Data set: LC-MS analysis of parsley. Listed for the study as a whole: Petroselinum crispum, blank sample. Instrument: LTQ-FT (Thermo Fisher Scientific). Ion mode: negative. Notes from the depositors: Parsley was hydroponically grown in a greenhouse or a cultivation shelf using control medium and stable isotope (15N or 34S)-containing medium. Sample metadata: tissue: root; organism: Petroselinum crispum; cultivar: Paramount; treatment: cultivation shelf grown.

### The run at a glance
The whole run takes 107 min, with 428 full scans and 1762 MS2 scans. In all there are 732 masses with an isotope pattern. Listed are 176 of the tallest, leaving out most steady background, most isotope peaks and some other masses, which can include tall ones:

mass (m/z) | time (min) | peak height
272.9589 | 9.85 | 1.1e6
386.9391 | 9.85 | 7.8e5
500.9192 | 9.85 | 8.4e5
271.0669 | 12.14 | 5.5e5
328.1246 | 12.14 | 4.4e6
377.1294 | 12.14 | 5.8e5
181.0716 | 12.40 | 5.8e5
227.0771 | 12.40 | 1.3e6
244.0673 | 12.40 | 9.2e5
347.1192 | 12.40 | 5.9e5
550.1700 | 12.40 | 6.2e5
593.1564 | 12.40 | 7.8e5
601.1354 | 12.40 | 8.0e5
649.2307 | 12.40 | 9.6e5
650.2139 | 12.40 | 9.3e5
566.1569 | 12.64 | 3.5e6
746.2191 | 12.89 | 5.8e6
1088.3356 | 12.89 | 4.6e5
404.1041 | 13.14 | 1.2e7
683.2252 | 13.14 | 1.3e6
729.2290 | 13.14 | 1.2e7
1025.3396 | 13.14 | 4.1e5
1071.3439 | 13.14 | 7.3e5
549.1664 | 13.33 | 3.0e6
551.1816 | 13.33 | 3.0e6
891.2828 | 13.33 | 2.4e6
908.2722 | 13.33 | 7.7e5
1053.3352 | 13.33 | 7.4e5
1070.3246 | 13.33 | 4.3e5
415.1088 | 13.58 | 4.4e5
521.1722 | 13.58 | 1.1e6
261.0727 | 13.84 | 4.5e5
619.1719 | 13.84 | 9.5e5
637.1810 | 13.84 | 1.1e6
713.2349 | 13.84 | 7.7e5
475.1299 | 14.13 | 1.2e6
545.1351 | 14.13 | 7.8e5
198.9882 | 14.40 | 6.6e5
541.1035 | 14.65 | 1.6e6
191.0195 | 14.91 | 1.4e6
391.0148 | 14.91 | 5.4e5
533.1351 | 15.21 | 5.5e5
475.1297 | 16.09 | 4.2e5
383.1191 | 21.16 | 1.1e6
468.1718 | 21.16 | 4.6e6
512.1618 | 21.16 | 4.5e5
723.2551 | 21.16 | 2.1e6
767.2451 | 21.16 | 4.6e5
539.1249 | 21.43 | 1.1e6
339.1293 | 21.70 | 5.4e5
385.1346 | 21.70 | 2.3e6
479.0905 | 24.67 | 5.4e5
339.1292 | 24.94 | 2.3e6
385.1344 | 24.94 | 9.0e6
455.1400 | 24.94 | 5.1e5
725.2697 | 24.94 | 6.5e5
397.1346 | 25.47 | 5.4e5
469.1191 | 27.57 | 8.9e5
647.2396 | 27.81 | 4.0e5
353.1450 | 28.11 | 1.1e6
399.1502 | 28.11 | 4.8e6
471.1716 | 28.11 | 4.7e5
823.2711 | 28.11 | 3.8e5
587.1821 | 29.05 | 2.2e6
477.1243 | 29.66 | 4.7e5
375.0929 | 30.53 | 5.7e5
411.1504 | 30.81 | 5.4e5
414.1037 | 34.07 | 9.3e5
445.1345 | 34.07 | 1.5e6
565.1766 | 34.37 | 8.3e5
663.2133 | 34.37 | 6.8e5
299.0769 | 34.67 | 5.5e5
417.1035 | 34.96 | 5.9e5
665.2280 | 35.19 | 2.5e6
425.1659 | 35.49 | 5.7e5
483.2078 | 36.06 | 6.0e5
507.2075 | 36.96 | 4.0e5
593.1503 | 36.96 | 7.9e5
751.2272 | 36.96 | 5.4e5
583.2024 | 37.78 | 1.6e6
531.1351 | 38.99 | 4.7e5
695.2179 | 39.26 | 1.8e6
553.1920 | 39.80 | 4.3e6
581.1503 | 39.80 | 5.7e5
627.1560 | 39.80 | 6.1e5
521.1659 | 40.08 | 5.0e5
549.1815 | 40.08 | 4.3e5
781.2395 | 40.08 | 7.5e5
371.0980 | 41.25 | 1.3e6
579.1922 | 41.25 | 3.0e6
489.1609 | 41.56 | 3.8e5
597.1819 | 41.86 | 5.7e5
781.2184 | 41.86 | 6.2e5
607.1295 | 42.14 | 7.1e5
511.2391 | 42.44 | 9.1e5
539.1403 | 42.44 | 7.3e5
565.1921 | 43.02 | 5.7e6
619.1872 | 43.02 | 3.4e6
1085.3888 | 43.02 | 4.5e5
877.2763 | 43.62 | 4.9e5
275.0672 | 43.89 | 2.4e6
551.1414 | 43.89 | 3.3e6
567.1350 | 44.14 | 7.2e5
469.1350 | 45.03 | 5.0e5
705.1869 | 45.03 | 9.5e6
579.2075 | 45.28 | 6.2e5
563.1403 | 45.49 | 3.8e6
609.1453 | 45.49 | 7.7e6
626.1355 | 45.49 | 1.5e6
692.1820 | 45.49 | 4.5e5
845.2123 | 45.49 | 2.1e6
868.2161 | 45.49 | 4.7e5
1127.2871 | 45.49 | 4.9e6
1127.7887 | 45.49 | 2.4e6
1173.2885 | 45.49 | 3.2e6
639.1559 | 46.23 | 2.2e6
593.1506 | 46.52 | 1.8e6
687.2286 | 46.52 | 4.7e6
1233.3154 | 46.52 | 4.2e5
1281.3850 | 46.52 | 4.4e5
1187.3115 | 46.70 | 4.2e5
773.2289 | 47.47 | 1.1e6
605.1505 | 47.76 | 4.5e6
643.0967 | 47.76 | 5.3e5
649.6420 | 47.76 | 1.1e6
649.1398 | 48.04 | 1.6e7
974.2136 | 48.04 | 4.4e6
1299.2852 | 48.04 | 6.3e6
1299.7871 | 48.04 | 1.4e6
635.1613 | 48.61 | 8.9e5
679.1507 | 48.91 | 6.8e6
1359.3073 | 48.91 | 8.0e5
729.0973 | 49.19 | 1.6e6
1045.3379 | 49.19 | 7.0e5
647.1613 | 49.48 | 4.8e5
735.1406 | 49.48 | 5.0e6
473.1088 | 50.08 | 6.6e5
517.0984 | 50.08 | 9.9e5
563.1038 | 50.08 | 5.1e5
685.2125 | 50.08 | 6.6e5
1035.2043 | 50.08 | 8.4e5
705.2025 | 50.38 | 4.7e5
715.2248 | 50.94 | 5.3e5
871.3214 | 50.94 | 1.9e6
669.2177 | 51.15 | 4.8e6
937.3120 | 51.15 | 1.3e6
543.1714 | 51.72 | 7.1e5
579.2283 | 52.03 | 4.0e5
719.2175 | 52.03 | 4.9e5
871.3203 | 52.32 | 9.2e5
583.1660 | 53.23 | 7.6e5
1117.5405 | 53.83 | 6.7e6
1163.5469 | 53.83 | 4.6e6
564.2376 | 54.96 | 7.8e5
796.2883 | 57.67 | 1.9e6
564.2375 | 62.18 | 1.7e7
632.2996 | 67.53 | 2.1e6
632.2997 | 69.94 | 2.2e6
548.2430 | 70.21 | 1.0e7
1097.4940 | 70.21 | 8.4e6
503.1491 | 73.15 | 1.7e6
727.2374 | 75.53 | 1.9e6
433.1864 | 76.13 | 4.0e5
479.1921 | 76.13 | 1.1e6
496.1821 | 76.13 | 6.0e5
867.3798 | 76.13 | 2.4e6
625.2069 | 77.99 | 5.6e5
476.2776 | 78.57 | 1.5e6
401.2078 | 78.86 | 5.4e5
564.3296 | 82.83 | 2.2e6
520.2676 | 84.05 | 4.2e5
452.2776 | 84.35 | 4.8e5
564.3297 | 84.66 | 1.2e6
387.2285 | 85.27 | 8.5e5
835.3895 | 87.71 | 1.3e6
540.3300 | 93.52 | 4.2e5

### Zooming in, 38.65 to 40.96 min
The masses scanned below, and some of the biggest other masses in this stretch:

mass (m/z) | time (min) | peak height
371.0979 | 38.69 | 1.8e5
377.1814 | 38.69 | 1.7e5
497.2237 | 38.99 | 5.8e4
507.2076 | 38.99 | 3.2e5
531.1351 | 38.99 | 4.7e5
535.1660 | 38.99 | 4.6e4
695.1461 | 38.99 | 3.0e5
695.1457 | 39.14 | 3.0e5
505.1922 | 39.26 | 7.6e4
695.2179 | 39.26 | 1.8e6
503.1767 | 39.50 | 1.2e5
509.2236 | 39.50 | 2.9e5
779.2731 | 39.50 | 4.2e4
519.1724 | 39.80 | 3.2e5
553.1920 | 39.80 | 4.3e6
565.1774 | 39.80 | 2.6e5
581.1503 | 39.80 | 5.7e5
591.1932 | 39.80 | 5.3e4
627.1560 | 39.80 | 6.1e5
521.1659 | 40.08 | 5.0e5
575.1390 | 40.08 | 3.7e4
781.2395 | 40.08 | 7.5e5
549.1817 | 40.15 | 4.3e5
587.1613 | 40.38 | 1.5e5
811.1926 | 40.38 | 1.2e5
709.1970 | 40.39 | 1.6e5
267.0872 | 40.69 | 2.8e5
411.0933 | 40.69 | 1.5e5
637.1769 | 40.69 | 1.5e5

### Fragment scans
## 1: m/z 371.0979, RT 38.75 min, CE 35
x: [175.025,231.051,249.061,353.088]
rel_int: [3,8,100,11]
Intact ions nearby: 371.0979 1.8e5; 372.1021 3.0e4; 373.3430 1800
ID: Composition C16H19O10-; not identified further.
Peak assignments:
  353.088 = C16H17O9-
  249.061 = C9H13O8-
  231.051 = C9H11O7-

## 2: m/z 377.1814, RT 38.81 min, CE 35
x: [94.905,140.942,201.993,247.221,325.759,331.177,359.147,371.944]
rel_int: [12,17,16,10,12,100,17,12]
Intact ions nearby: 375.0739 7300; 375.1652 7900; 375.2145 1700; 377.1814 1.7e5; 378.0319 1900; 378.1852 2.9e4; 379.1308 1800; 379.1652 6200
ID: Ion formula probably C17H29O9-.
Peak assignments:
  331.177 = C16H27O7-

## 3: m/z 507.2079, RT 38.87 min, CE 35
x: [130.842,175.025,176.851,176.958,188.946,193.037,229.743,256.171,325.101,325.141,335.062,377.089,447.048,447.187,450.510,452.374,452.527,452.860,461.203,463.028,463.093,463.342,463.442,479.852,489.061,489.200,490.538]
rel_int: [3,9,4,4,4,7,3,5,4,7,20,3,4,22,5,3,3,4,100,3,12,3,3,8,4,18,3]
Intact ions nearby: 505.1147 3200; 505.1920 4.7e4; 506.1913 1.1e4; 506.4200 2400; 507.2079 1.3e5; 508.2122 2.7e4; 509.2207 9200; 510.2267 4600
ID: Composition C22H35O13-; not identified further.
Peak assignments:
  489.200 = C22H33O12-
  461.203 = C21H33O11-
  447.187 = C20H31O11-
  335.062 = C12H15O11-
  175.025 = C6H7O6-

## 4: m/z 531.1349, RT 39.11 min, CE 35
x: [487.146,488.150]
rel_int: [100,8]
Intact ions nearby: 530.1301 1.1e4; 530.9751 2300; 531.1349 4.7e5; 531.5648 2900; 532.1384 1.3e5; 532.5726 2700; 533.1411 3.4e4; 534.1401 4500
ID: Ion formula probably C22H27O15-.
Peak assignments:
  487.146 = C21H27O13-

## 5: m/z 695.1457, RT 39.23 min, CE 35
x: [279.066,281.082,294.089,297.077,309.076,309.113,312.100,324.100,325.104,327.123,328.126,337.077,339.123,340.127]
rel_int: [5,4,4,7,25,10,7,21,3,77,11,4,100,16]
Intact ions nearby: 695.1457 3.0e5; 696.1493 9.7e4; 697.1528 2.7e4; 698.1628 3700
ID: Ion formula probably C30H31O19-.
Peak assignments:
  339.123 = C20H19O5-
  327.123 = C19H19O5-
  324.100 = C19H16O5-•
  309.113 = C19H17O4-
  309.076 = C18H13O5-
  297.077 = C17H13O5-
  281.082 = C17H13O4-
  279.066 = C17H11O4-

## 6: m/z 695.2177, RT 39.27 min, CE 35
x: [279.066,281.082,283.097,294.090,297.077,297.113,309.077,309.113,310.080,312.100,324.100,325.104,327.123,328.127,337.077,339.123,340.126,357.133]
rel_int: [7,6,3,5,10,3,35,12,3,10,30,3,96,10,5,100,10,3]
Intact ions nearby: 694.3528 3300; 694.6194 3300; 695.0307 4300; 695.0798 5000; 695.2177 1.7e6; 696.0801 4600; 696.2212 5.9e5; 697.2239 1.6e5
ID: Ion C32H39O17-, likely [M-H]- of C32H40O17; structure open.
Peak assignments:
  339.123 = C20H19O5-
  337.077 = C12H17O11-
  327.123 = C19H19O5-
  324.100 = C19H16O5-•
  309.113 = C19H17O4-
  309.077 = C18H13O5-
  297.077 = C17H13O5-
  281.082 = C17H13O4-
  279.066 = C17H11O4-

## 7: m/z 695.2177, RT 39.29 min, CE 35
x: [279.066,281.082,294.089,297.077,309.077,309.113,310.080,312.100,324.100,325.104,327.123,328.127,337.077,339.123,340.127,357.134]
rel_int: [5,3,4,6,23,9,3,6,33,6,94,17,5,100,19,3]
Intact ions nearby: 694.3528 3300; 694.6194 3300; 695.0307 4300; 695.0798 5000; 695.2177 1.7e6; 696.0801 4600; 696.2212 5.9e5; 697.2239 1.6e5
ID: Ion C32H39O17-, likely [M-H]- of C32H40O17; structure open.
Peak assignments:
  339.123 = C20H19O5-
  337.077 = C12H17O11-
  327.123 = C19H19O5-
  324.100 = C19H16O5-•
  309.113 = C19H17O4-
  309.077 = C18H13O5-
  297.077 = C17H13O5-
  279.066 = C17H11O4-

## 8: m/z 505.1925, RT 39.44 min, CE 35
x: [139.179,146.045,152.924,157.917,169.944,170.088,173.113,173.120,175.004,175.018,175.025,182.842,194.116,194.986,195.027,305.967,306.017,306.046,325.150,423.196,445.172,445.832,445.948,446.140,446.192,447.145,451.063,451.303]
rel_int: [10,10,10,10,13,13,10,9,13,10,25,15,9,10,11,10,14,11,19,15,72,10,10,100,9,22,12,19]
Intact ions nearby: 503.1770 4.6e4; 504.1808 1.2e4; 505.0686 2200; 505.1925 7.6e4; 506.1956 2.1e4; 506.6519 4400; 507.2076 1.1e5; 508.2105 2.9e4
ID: Ion formula probably C22H33O13-.

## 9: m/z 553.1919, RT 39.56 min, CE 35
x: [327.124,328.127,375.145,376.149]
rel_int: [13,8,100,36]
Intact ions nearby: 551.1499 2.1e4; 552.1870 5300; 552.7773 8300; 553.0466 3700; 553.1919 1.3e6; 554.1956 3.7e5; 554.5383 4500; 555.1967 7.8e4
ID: Composition C26H33O13-; not identified further.
Peak assignments:
  375.145 = C20H23O7-
  327.124 = C19H19O5-

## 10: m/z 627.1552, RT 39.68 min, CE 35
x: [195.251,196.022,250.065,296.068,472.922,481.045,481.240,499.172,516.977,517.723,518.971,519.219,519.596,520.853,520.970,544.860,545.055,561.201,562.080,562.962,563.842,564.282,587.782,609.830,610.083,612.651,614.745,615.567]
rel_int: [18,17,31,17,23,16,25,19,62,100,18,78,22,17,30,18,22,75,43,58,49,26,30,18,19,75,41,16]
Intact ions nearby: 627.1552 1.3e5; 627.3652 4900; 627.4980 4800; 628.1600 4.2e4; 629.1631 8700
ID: Ion formula probably C27H31O17-. This scan alone may not settle the call. Much of the strong signal is not assigned to this ion.

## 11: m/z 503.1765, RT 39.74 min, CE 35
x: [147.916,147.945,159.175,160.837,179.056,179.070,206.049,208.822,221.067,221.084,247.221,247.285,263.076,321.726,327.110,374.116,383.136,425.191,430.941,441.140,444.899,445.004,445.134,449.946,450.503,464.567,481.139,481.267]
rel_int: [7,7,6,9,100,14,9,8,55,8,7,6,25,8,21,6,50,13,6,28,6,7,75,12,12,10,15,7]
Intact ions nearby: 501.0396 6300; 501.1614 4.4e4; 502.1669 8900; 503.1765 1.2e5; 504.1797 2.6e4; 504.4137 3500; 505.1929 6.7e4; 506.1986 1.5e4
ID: Composition C22H31O13-; not identified further.
Peak assignments:
  445.134 = C19H25O12-
  441.140 = C20H25O11-
  383.136 = C18H23O9-
  327.110 = C15H19O8-
  263.076 = C10H15O8-
  221.067 = C8H13O7-
  179.056 = C6H11O6-
  159.175 = C10H23O-

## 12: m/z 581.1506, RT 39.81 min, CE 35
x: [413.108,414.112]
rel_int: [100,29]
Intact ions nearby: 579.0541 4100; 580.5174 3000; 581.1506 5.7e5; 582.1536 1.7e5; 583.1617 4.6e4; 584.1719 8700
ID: Composition C26H29O15-; not identified further.
Peak assignments:
  413.108 = C18H21O11-

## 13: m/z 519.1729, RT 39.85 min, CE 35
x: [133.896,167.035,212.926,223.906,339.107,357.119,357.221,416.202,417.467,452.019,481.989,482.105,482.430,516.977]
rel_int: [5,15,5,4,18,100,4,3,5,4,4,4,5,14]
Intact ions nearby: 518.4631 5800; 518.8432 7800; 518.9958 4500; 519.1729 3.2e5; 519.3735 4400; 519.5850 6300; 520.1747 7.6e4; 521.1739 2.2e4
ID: Ion formula probably C22H31O14-.
Peak assignments:
  357.119 = C16H21O9-
  167.035 = C8H7O4-

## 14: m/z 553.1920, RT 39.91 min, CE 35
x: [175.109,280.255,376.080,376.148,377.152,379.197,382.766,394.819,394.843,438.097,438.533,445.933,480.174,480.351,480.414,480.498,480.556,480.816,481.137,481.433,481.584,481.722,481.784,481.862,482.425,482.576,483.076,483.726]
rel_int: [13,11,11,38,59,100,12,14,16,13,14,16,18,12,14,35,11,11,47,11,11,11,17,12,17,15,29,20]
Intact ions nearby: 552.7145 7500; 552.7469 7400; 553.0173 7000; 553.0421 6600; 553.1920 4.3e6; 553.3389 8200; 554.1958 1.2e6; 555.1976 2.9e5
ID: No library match. Candidate ion formulas, none certain: C31H29N4O4S- 0.09.

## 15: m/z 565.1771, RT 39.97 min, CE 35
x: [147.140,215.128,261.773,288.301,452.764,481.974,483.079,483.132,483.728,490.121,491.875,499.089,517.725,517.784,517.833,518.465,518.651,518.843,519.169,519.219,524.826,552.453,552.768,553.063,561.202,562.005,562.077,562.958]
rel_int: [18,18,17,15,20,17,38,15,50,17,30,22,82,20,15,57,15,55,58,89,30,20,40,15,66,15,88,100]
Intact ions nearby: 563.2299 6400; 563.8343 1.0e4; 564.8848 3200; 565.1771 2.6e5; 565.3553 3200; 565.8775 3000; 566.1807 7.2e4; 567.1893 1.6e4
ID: Ion formula probably C23H33O16-. Much of the strong signal is not assigned to this ion.

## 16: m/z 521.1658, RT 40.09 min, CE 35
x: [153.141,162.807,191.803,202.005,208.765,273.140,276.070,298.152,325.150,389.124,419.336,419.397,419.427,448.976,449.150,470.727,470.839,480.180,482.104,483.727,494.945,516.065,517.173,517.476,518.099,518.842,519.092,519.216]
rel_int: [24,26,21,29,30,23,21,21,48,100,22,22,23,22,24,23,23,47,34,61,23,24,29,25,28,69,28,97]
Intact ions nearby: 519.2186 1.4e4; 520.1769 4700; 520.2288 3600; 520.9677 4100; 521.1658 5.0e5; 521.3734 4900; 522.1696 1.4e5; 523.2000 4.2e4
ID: Ion formula probably C25H29O12-. Much of the strong signal is not assigned to this ion.

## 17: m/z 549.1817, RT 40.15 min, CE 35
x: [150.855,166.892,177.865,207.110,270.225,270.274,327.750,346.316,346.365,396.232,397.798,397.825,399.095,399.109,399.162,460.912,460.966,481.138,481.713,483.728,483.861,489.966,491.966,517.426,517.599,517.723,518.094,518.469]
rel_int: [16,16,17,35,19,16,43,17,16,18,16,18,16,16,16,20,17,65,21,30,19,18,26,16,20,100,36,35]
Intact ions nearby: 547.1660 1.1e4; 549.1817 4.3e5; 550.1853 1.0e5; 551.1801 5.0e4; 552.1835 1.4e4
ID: Ion formula probably C23H33O15-. Much of the strong signal is not assigned to this ion.

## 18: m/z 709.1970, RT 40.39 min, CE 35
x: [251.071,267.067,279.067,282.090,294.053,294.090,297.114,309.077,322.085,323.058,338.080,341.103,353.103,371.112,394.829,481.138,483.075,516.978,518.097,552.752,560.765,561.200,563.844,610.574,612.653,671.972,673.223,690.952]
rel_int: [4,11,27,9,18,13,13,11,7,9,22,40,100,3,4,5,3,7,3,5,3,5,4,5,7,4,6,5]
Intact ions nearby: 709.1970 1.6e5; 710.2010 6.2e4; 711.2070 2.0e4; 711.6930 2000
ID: Ion formula probably C32H37O18-.
Peak assignments:
  561.200 = C28H33O12-
  353.103 = C20H17O6-
  341.103 = C19H17O6-
  338.080 = C19H14O6-•
  323.058 = C18H11O6-
  309.077 = C18H13O5-
  297.114 = C18H17O4-
  294.090 = C18H14O4-•
  294.053 = C17H10O5-•
  279.067 = C17H11O4-
  267.067 = C16H11O4-
  251.071 = C16H11O3-

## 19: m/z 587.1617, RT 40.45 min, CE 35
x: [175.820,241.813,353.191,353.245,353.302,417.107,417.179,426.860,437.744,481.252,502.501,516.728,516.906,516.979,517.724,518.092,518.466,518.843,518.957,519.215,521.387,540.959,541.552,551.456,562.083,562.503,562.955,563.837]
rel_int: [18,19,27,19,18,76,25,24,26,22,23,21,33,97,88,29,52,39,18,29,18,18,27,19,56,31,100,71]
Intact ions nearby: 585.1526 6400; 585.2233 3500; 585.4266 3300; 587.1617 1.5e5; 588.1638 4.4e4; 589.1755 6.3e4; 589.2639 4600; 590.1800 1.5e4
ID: Ion formula probably C25H31O16-. Much of the strong signal is not assigned to this ion.

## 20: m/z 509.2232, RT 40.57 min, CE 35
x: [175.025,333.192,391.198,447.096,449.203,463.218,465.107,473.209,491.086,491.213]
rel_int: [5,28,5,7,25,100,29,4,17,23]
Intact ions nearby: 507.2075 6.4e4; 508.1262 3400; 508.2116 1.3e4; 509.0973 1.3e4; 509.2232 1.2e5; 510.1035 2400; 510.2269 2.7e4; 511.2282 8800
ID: Composition C22H37O13-; not identified further.
Peak assignments:
  491.213 = C22H35O12-
  463.218 = C21H35O11-
  449.203 = C20H33O11-
  391.198 = C18H31O9-
  333.192 = C16H29O7-
  175.025 = C6H7O6-

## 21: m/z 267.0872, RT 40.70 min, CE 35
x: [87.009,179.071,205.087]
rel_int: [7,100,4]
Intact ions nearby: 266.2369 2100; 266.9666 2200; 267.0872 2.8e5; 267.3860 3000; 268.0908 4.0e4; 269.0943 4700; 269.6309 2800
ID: Ion C13H15O6-, likely [M-H]- of C13H16O6; structure open.
Peak assignments:
  205.087 = C12H13O3-
  179.071 = C10H11O3-
  87.009 = C3H3O3-

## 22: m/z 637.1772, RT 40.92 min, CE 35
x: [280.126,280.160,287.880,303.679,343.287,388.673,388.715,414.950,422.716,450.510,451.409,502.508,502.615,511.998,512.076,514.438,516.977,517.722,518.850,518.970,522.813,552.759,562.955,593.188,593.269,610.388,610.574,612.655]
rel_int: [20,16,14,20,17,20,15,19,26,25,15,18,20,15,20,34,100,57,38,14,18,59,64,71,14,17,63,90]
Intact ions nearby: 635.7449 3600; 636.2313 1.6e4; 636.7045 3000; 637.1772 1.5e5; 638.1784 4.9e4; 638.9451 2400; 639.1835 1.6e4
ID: Ion formula probably C29H33O16-. Much of the strong signal is not assigned to this ion.

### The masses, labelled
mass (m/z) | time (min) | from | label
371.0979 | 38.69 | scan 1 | C16H19O10-
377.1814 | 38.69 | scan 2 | tentatively C17H29O9-
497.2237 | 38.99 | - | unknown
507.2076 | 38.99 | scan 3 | C22H35O13-
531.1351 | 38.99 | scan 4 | tentatively C22H27O15-
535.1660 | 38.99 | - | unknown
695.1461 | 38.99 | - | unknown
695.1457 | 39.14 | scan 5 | tentatively C30H31O19-
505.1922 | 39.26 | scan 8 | tentatively C22H33O13-
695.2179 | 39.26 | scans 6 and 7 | probably C32H40O17 [M-H]-
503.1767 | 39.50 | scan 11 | C22H31O13-
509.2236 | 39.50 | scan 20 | C22H37O13-
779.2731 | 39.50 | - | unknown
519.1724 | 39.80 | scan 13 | tentatively C22H31O14-
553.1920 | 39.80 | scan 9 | C26H33O13-
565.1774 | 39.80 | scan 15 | tentatively C23H33O16- (the spectrum may be mixed)
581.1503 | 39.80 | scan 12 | C26H29O15-
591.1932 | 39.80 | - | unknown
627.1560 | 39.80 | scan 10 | tentatively C27H31O17- (the spectrum may be mixed)
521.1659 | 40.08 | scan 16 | tentatively C25H29O12- (the spectrum may be mixed)
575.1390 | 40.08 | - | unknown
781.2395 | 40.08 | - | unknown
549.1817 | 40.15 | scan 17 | tentatively C23H33O15- (the spectrum may be mixed)
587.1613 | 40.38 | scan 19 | tentatively C25H31O16- (the spectrum may be mixed)
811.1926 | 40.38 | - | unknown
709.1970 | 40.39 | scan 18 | tentatively C32H37O18-
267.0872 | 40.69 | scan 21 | probably C13H16O6 [M-H]-
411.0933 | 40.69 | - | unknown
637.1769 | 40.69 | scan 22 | tentatively C29H33O16- (the spectrum may be mixed)